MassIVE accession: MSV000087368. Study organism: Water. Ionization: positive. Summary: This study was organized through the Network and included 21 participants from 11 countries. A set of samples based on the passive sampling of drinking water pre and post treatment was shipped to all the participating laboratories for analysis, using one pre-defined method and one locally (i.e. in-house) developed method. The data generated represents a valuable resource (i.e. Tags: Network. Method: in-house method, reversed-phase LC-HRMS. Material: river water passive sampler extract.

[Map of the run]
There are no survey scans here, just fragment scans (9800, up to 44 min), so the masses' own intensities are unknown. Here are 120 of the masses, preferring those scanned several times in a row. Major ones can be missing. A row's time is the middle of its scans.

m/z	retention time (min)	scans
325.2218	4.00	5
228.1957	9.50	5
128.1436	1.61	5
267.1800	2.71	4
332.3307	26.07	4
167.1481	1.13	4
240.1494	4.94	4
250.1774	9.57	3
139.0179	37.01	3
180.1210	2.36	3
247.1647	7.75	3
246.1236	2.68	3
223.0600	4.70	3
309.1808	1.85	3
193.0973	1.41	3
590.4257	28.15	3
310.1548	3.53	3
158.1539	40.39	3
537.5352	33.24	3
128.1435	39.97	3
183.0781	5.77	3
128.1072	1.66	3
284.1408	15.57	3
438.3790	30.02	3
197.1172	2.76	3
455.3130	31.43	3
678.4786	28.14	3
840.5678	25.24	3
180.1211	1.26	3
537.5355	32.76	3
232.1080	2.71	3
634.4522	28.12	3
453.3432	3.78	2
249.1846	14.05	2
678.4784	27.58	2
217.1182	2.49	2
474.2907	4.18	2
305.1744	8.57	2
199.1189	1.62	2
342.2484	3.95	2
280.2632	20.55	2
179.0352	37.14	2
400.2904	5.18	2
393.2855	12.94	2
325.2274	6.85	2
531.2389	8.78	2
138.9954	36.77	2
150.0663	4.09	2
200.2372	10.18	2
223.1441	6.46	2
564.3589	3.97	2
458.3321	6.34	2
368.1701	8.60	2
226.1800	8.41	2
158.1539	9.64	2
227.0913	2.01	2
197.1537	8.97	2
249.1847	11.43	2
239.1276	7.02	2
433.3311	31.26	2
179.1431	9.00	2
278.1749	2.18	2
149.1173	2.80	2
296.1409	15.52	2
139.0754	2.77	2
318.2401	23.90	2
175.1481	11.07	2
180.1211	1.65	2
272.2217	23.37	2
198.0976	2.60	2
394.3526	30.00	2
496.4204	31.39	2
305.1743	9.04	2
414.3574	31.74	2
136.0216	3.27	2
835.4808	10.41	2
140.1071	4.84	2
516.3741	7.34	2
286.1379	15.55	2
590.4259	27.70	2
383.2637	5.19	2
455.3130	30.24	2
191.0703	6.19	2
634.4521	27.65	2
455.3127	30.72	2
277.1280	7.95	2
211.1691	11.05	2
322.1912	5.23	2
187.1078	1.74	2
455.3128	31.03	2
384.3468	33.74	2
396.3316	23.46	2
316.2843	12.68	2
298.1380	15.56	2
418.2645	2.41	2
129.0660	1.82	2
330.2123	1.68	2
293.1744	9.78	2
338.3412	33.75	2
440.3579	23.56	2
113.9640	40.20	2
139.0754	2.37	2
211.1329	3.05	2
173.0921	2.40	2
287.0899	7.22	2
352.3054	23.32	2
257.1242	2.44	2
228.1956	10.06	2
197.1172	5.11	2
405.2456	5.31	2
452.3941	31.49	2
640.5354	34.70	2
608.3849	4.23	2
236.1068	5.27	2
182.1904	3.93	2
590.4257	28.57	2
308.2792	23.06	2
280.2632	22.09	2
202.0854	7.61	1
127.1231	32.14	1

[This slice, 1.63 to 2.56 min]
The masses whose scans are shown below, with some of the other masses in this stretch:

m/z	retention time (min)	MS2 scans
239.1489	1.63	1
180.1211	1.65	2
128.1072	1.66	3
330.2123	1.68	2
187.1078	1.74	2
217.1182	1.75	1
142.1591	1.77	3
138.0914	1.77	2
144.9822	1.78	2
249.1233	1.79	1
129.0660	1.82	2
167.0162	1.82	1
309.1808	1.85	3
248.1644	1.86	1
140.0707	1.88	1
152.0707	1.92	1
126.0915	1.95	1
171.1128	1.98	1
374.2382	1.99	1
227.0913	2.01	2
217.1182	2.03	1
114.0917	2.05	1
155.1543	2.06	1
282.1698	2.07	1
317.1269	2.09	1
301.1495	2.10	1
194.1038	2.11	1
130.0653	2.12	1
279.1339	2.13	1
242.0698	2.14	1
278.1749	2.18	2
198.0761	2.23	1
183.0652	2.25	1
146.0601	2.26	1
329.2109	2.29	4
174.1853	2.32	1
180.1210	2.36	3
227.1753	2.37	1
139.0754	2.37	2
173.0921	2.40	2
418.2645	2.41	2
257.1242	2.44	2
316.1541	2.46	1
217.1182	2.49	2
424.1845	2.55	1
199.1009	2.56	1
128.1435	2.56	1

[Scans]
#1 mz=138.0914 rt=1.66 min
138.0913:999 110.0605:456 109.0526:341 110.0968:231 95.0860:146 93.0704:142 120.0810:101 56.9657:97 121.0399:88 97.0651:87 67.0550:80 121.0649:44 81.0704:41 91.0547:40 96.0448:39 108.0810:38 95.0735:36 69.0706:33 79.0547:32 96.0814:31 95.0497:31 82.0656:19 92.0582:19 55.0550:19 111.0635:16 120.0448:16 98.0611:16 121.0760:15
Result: Ion C8H12NO+, likely [M+H]+ of C8H11NO; structure open. Estimated probability 0.82.
Annotated peaks: m/z 55.0550 C4H7+ (C4H5NO lost) | m/z 67.0550 C5H7+ (C3H5NO lost) | m/z 69.0706 C5H9+ (C3H3NO lost) | m/z 79.0547 C6H7+ (C2H5NO lost) | m/z 81.0704 C6H9+ (C2H3NO lost) | m/z 82.0656 C5H8N+ (C3H4O lost) | m/z 91.0547 C7H7+ (CH5NO lost) | m/z 93.0704 C7H9+ (CH3NO lost) | m/z 95.0497 C6H7O+ (C2H5N lost) | m/z 95.0860 C7H11+ (HNCO lost) | m/z 96.0448 C5H6NO+ (C3H6 lost) | m/z 96.0814 C6H10N+ (C2H2O lost) | m/z 97.0651 C6H9O+ (C2H3N lost) | m/z 108.0810 C7H10N+ (CH2O lost) | m/z 109.0526 C6H7NO+• | m/z 110.0605 C6H8NO+ (C2H4 lost) | m/z 110.0968 C7H12N+ (CO lost) | m/z 120.0810 C8H10N+ (H2O lost) | m/z 121.0649 C8H9O+ (NH3 lost) | m/z 138.0913 C8H12NO+ precursor

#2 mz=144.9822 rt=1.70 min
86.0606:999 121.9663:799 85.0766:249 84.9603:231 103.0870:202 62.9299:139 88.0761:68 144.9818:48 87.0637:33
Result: Probably not a sample metabolite as such: iron adduct ion, FeC3H7NO2+. A better scan would help confirm this. Estimated probability 0.95.

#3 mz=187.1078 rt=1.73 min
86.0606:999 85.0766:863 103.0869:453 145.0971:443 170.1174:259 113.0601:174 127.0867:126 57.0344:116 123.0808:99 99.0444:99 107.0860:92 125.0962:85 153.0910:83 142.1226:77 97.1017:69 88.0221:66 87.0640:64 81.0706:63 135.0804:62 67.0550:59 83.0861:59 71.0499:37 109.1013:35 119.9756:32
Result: Ion C8H15N2O3+, likely [M+H]+ of C8H14N2O3; structure open. Estimated probability 0.94.
Annotated peaks: m/z 57.0344 C3H5O+ | m/z 67.0550 C5H7+ | m/z 81.0706 C6H9+ | m/z 83.0861 C6H11+ | m/z 85.0766 C4H9N2+ | m/z 86.0606 C4H8NO+ | m/z 97.1017 C7H13+ (CH2N2O3 lost) | m/z 99.0444 C5H7O2+ (C3H8N2O lost) | m/z 103.0869 C4H11N2O+ (C4H4O2 lost) | m/z 113.0601 C6H9O2+ (C2H6N2O lost) | m/z 127.0867 C6H11N2O+ (C2H4O2 lost) | m/z 145.0971 C6H13N2O2+ (C2H2O lost)
Chance of each structure for C8H14N2O3 [M+H]+: 29% N-[2-(diacetylamino)ethyl]acetamide, CC(=O)NCCN(C(C)=O)C(C)=O | 71% something else

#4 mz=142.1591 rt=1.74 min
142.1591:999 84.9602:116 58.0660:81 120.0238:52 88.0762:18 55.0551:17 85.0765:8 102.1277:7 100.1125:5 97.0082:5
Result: Best ion formula, uncertain: C9H20N+. The call may need more than this one scan.

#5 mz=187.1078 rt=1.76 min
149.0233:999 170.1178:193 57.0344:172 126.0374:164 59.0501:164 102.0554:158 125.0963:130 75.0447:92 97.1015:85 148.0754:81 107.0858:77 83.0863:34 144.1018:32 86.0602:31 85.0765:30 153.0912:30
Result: Ion formula C8H15N2O3+; adduct and structure open. A better scan would help confirm this. Some main peaks are unassigned, so the spectrum may be mixed.

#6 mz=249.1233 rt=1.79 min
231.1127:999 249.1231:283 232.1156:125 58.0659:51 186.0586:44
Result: Ion C13H17N2O3+, likely [M+H]+ of C13H16N2O3; structure open. Estimated probability 0.71.
Annotated peaks: m/z 58.0659 C3H8N+ | m/z 231.1127 C13H15N2O2+ (H2O lost) | m/z 249.1231 C13H17N2O3+ precursor
Chance of each structure for C13H16N2O3 [M+H]+: 7% CC1=C(N2CC2)C(=O)C(CCO)=C(N2CC2)C1=O | 7% Cc1c(CO)c2c(n1C)C(=O)C=C(N(C)C)C2=O | 86% something else

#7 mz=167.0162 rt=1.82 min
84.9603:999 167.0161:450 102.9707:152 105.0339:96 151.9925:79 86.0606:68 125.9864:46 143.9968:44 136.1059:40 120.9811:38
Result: Probably not a sample metabolite as such: calcium adduct ion, CaC2H11N2O2S+. Estimated probability 0.60.

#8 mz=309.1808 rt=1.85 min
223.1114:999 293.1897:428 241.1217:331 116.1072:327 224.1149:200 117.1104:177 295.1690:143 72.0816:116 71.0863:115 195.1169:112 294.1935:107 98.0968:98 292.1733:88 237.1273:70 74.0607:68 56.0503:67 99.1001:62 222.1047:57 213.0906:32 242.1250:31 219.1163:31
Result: Ion C16H25N2O4+, likely [M+H]+ of C16H24N2O4; structure open.

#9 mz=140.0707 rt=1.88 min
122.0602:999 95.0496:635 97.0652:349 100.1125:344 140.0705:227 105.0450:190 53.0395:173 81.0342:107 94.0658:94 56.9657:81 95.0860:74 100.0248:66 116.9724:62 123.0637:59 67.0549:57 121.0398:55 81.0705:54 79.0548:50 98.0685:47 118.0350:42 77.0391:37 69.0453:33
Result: Ion C7H10NO2+, likely [M+H]+ of C7H9NO2; structure open. Estimated probability 0.94.
Annotated peaks: m/z 53.0395 C4H5+ (C3H5NO2 lost) | m/z 67.0549 C5H7+ (C2H3NO2 lost) | m/z 79.0548 C6H7+ (CH3NO2 lost) | m/z 81.0342 C5H5O+ (C2H5NO lost) | m/z 81.0705 C6H9+ (CHNO2 lost) | m/z 94.0658 C6H8N+ (CH2O2 lost) | m/z 95.0496 C6H7O+ (CH3NO lost) | m/z 97.0652 C6H9O+ (HNCO lost) | m/z 122.0602 C7H8NO+ (H2O lost) | m/z 140.0705 C7H10NO2+ precursor
Chance of each structure for C7H9NO2 [M+H]+: 17% 4-[amino(hydroxy)methyl]phenol, NC(O)c1ccc(O)cc1 | 83% something else

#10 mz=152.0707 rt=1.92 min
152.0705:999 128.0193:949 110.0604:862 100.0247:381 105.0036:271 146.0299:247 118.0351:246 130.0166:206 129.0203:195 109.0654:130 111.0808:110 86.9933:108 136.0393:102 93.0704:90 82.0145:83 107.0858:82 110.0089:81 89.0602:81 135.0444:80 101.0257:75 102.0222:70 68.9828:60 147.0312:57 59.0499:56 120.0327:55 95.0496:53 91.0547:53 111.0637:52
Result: Ion formula C8H10NO2+; adduct and structure open. Some main peaks are unassigned, so the spectrum may be mixed.

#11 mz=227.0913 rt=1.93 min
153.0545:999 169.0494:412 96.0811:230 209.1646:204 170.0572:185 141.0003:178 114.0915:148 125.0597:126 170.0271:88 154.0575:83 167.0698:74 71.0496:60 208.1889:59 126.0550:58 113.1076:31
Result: Ion C11H15O5+, likely [M+H]+ of C11H14O5; structure open. Estimated probability 0.93.
Annotated peaks: m/z 71.0496 C4H7O+ | m/z 125.0597 C7H9O2+ | m/z 153.0545 C8H9O3+ (C3H6O2 lost) | m/z 167.0698 C9H11O3+ (C2H4O2 lost) | m/z 169.0494 C8H9O4+ (C3H6O lost) | m/z 170.0572 C8H10O4+•
Chance of each structure for C11H14O5 [M+H]+: 48% 2,6-dimethoxy-1-acetonylquinol, COC1=CC(=O)C=C(OC)C1(O)CC(C)=O | 52% something else

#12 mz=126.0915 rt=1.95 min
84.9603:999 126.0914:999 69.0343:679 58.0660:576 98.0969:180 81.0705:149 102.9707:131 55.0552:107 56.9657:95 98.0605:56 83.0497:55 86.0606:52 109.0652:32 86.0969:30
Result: Ion formula C7H12NO+; adduct and structure open. Estimated probability 1.00.
Annotated peaks: m/z 55.0552 C4H7+ (C3H5NO lost) | m/z 58.0660 C3H8N+ (C4H4O lost) | m/z 69.0343 C4H5O+ (C3H7N lost) | m/z 81.0705 C6H9+ (CH3NO lost) | m/z 83.0497 C5H7O+ (C2H5N lost) | m/z 86.0606 C4H8NO+ (C3H4 lost) | m/z 98.0605 C5H8NO+ (C2H4 lost) | m/z 98.0969 C6H12N+ (CO lost) | m/z 126.0914 C7H12NO+ precursor

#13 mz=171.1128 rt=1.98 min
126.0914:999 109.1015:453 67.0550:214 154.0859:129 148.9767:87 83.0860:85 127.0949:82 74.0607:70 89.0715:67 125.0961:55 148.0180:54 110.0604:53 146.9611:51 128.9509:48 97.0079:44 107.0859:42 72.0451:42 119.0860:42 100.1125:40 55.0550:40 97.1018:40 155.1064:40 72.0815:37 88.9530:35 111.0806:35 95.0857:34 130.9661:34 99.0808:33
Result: Ion C8H15N2O2+, likely [M+H]+ of C8H14N2O2; structure open. Estimated probability 0.76.
Annotated peaks: m/z 55.0550 C4H7+ | m/z 67.0550 C5H7+ | m/z 72.0451 C3H6NO+ (C5H9NO lost) | m/z 74.0607 C3H8NO+ (C5H7NO lost) | m/z 83.0860 C6H11+ (C2H4N2O2 lost) | m/z 89.0715 C3H9N2O+ (C5H6O lost) | m/z 97.1018 C7H13+ (CH2N2O2 lost) | m/z 100.1125 C6H14N+ (C2HNO2 lost) | m/z 110.0604 C6H8NO+ (C2H7NO lost) | m/z 126.0914 C7H12NO+ (CH3NO lost) | m/z 154.0859 C8H12NO2+ (NH3 lost)

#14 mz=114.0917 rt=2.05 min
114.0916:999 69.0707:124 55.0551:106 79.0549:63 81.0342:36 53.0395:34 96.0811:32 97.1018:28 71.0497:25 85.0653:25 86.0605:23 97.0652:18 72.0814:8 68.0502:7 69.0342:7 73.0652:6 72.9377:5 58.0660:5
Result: Ion C6H12NO+, likely [M+H]+ of C6H11NO; structure open. Estimated probability 0.94.
Annotated peaks: m/z 53.0395 C4H5+ (C2H7NO lost) | m/z 55.0551 C4H7+ (C2H5NO lost) | m/z 58.0660 C3H8N+ (C3H4O lost) | m/z 68.0502 C4H6N+ (C2H6O lost) | m/z 69.0342 C4H5O+ (C2H7N lost) | m/z 69.0707 C5H9+ (CH3NO lost) | m/z 71.0497 C4H7O+ (C2H5N lost) | m/z 72.0814 C4H10N+ (C2H2O lost) | m/z 73.0652 C4H9O+ (C2H3N lost) | m/z 79.0549 C6H7+ (H2O + NH3 lost) | m/z 85.0653 C5H9O+ (CH3N lost) | m/z 86.0605 C4H8NO+ (C2H4 lost) | m/z 96.0811 C6H10N+ (H2O lost) | m/z 97.0652 C6H9O+ (NH3 lost) | m/z 114.0916 C6H12NO+ precursor
Chance of each structure for C6H11NO [M+H]+: 45% Caprolactam, OC1=NCCCCC1 | 55% something else

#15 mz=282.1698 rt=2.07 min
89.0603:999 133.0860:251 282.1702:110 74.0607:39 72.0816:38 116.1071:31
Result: Ion formula C15H24NO4+; adduct and structure open. Estimated probability 1.00.

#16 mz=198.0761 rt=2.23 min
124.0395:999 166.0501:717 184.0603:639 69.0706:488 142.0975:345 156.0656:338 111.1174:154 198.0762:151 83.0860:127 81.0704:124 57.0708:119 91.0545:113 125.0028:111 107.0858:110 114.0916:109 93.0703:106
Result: Ion formula C9H12NO4+; adduct and structure open. Estimated probability 1.00.
Annotated peaks: m/z 57.0708 C4H9+ | m/z 69.0706 C5H9+ | m/z 81.0704 C6H9+ | m/z 83.0860 C6H11+ | m/z 91.0545 C7H7+ | m/z 93.0703 C7H9+ | m/z 107.0858 C8H11+ (CHNO4 lost) | m/z 114.0916 C6H12NO+ (C3O3 lost) | m/z 124.0395 C6H6NO2+ (C3H6O2 lost) | m/z 156.0656 C7H10NO3+ (C2H2O lost) | m/z 166.0501 C8H8NO3+ (CH4O lost) | m/z 184.0603 C8H10NO4+ (CH2 lost) | m/z 198.0762 C9H12NO4+ precursor

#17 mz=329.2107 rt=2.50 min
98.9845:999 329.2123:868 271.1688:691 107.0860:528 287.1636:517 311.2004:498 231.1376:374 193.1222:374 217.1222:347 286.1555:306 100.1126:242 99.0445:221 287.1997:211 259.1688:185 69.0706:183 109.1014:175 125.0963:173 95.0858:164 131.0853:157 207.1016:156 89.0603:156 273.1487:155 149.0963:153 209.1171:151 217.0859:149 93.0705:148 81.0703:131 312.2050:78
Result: Ion C21H29O3+, likely [M+H]+ of C21H28O3; structure open. Estimated probability 0.82. Likely class: Benzopyrans.
Annotated peaks: m/z 69.0706 C5H9+ | m/z 81.0703 C6H9+ | m/z 93.0705 C7H9+ | m/z 95.0858 C7H11+ | m/z 99.0445 C5H7O2+ | m/z 107.0860 C8H11+ | m/z 109.1014 C8H13+ | m/z 125.0963 C8H13O+ | m/z 131.0853 C10H11+ | m/z 149.0963 C10H13O+ | m/z 193.1222 C12H17O2+ | m/z 207.1016 C12H15O3+ | m/z 209.1171 C12H17O3+ | m/z 217.0859 C13H13O3+ | m/z 217.1222 C14H17O2+ | m/z 231.1376 C15H19O2+ (C6H10O lost) | m/z 259.1688 C17H23O2+ (C4H6O lost) | m/z 271.1688 C18H23O2+ (C3H6O lost) | m/z 273.1487 C17H21O3+ (C4H8 lost) | m/z 286.1555 C18H22O3+• | m/z 287.1636 C18H23O3+ (C3H6 lost) | m/z 287.1997 C19H27O2+ (C2H2O lost) | m/z 311.2004 C21H27O2+ (H2O lost) | m/z 329.2123 C21H29O3+ precursor
Chance of each structure for C21H28O3 [M+H]+: 8% CCCCCc1cc(O)c2c(c1)OC(C)(C)C1=C2C(=O)C(C)CC1 | 8% CCCCCc1cc(O)c2c(c1)OC(C)(C)C1=C2CC(C)CC1=O | 84% something else

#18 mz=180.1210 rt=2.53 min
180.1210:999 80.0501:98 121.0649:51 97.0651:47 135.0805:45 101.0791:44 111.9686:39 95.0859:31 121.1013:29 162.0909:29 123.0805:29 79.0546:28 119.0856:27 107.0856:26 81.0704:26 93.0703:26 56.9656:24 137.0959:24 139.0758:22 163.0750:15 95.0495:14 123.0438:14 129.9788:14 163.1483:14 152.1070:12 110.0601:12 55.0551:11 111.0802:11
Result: No confident match or formula.

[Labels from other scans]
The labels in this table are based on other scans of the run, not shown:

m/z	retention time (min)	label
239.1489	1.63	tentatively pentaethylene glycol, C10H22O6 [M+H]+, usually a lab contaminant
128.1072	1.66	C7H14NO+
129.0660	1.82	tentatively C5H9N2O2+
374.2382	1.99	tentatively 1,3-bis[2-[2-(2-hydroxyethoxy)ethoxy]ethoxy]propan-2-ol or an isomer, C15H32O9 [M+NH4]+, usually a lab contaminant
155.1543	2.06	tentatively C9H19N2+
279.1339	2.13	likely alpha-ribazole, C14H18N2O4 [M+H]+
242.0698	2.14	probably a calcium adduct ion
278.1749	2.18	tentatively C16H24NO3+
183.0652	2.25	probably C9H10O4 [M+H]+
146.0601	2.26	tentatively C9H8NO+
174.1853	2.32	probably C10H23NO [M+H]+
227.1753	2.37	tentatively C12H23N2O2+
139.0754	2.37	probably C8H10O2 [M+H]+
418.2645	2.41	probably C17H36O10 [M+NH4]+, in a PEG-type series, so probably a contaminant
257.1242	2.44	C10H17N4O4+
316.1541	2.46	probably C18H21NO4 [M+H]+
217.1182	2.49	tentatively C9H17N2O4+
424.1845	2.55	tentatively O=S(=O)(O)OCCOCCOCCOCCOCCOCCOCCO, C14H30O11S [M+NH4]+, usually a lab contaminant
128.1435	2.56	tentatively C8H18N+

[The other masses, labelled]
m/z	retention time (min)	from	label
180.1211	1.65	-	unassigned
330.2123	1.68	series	probably a PEG-type polymer or detergent, in a series 44.026 Da apart in neutral mass
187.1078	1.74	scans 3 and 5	probably C8H14N2O3 [M+H]+
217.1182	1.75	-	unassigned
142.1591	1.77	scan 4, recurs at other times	tentatively C9H20N+ (perhaps background, or a peak's tail)
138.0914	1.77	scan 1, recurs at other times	probably C8H11NO [M+H]+ (perhaps background, or a peak's tail)
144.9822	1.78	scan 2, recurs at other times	probably an iron adduct ion (perhaps background, or a peak's tail)
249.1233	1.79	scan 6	probably C13H16N2O3 [M+H]+
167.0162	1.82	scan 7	probably a calcium adduct ion
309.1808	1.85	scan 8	probably C16H24N2O4 [M+H]+
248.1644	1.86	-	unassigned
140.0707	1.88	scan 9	probably C7H9NO2 [M+H]+
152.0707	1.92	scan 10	probably C8H10NO2+ (the spectrum may be mixed)
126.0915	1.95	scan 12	C7H12NO+
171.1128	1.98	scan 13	probably C8H14N2O2 [M+H]+
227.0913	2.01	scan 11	probably C11H14O5 [M+H]+
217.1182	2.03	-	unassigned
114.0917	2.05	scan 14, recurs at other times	probably C6H11NO [M+H]+ (perhaps background, or a peak's tail)
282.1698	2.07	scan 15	C15H24NO4+
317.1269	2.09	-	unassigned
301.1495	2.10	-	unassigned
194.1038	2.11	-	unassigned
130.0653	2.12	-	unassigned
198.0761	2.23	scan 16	C9H12NO4+
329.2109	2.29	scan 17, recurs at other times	probably C21H28O3 [M+H]+ (perhaps background, or a peak's tail)
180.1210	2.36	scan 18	unassigned
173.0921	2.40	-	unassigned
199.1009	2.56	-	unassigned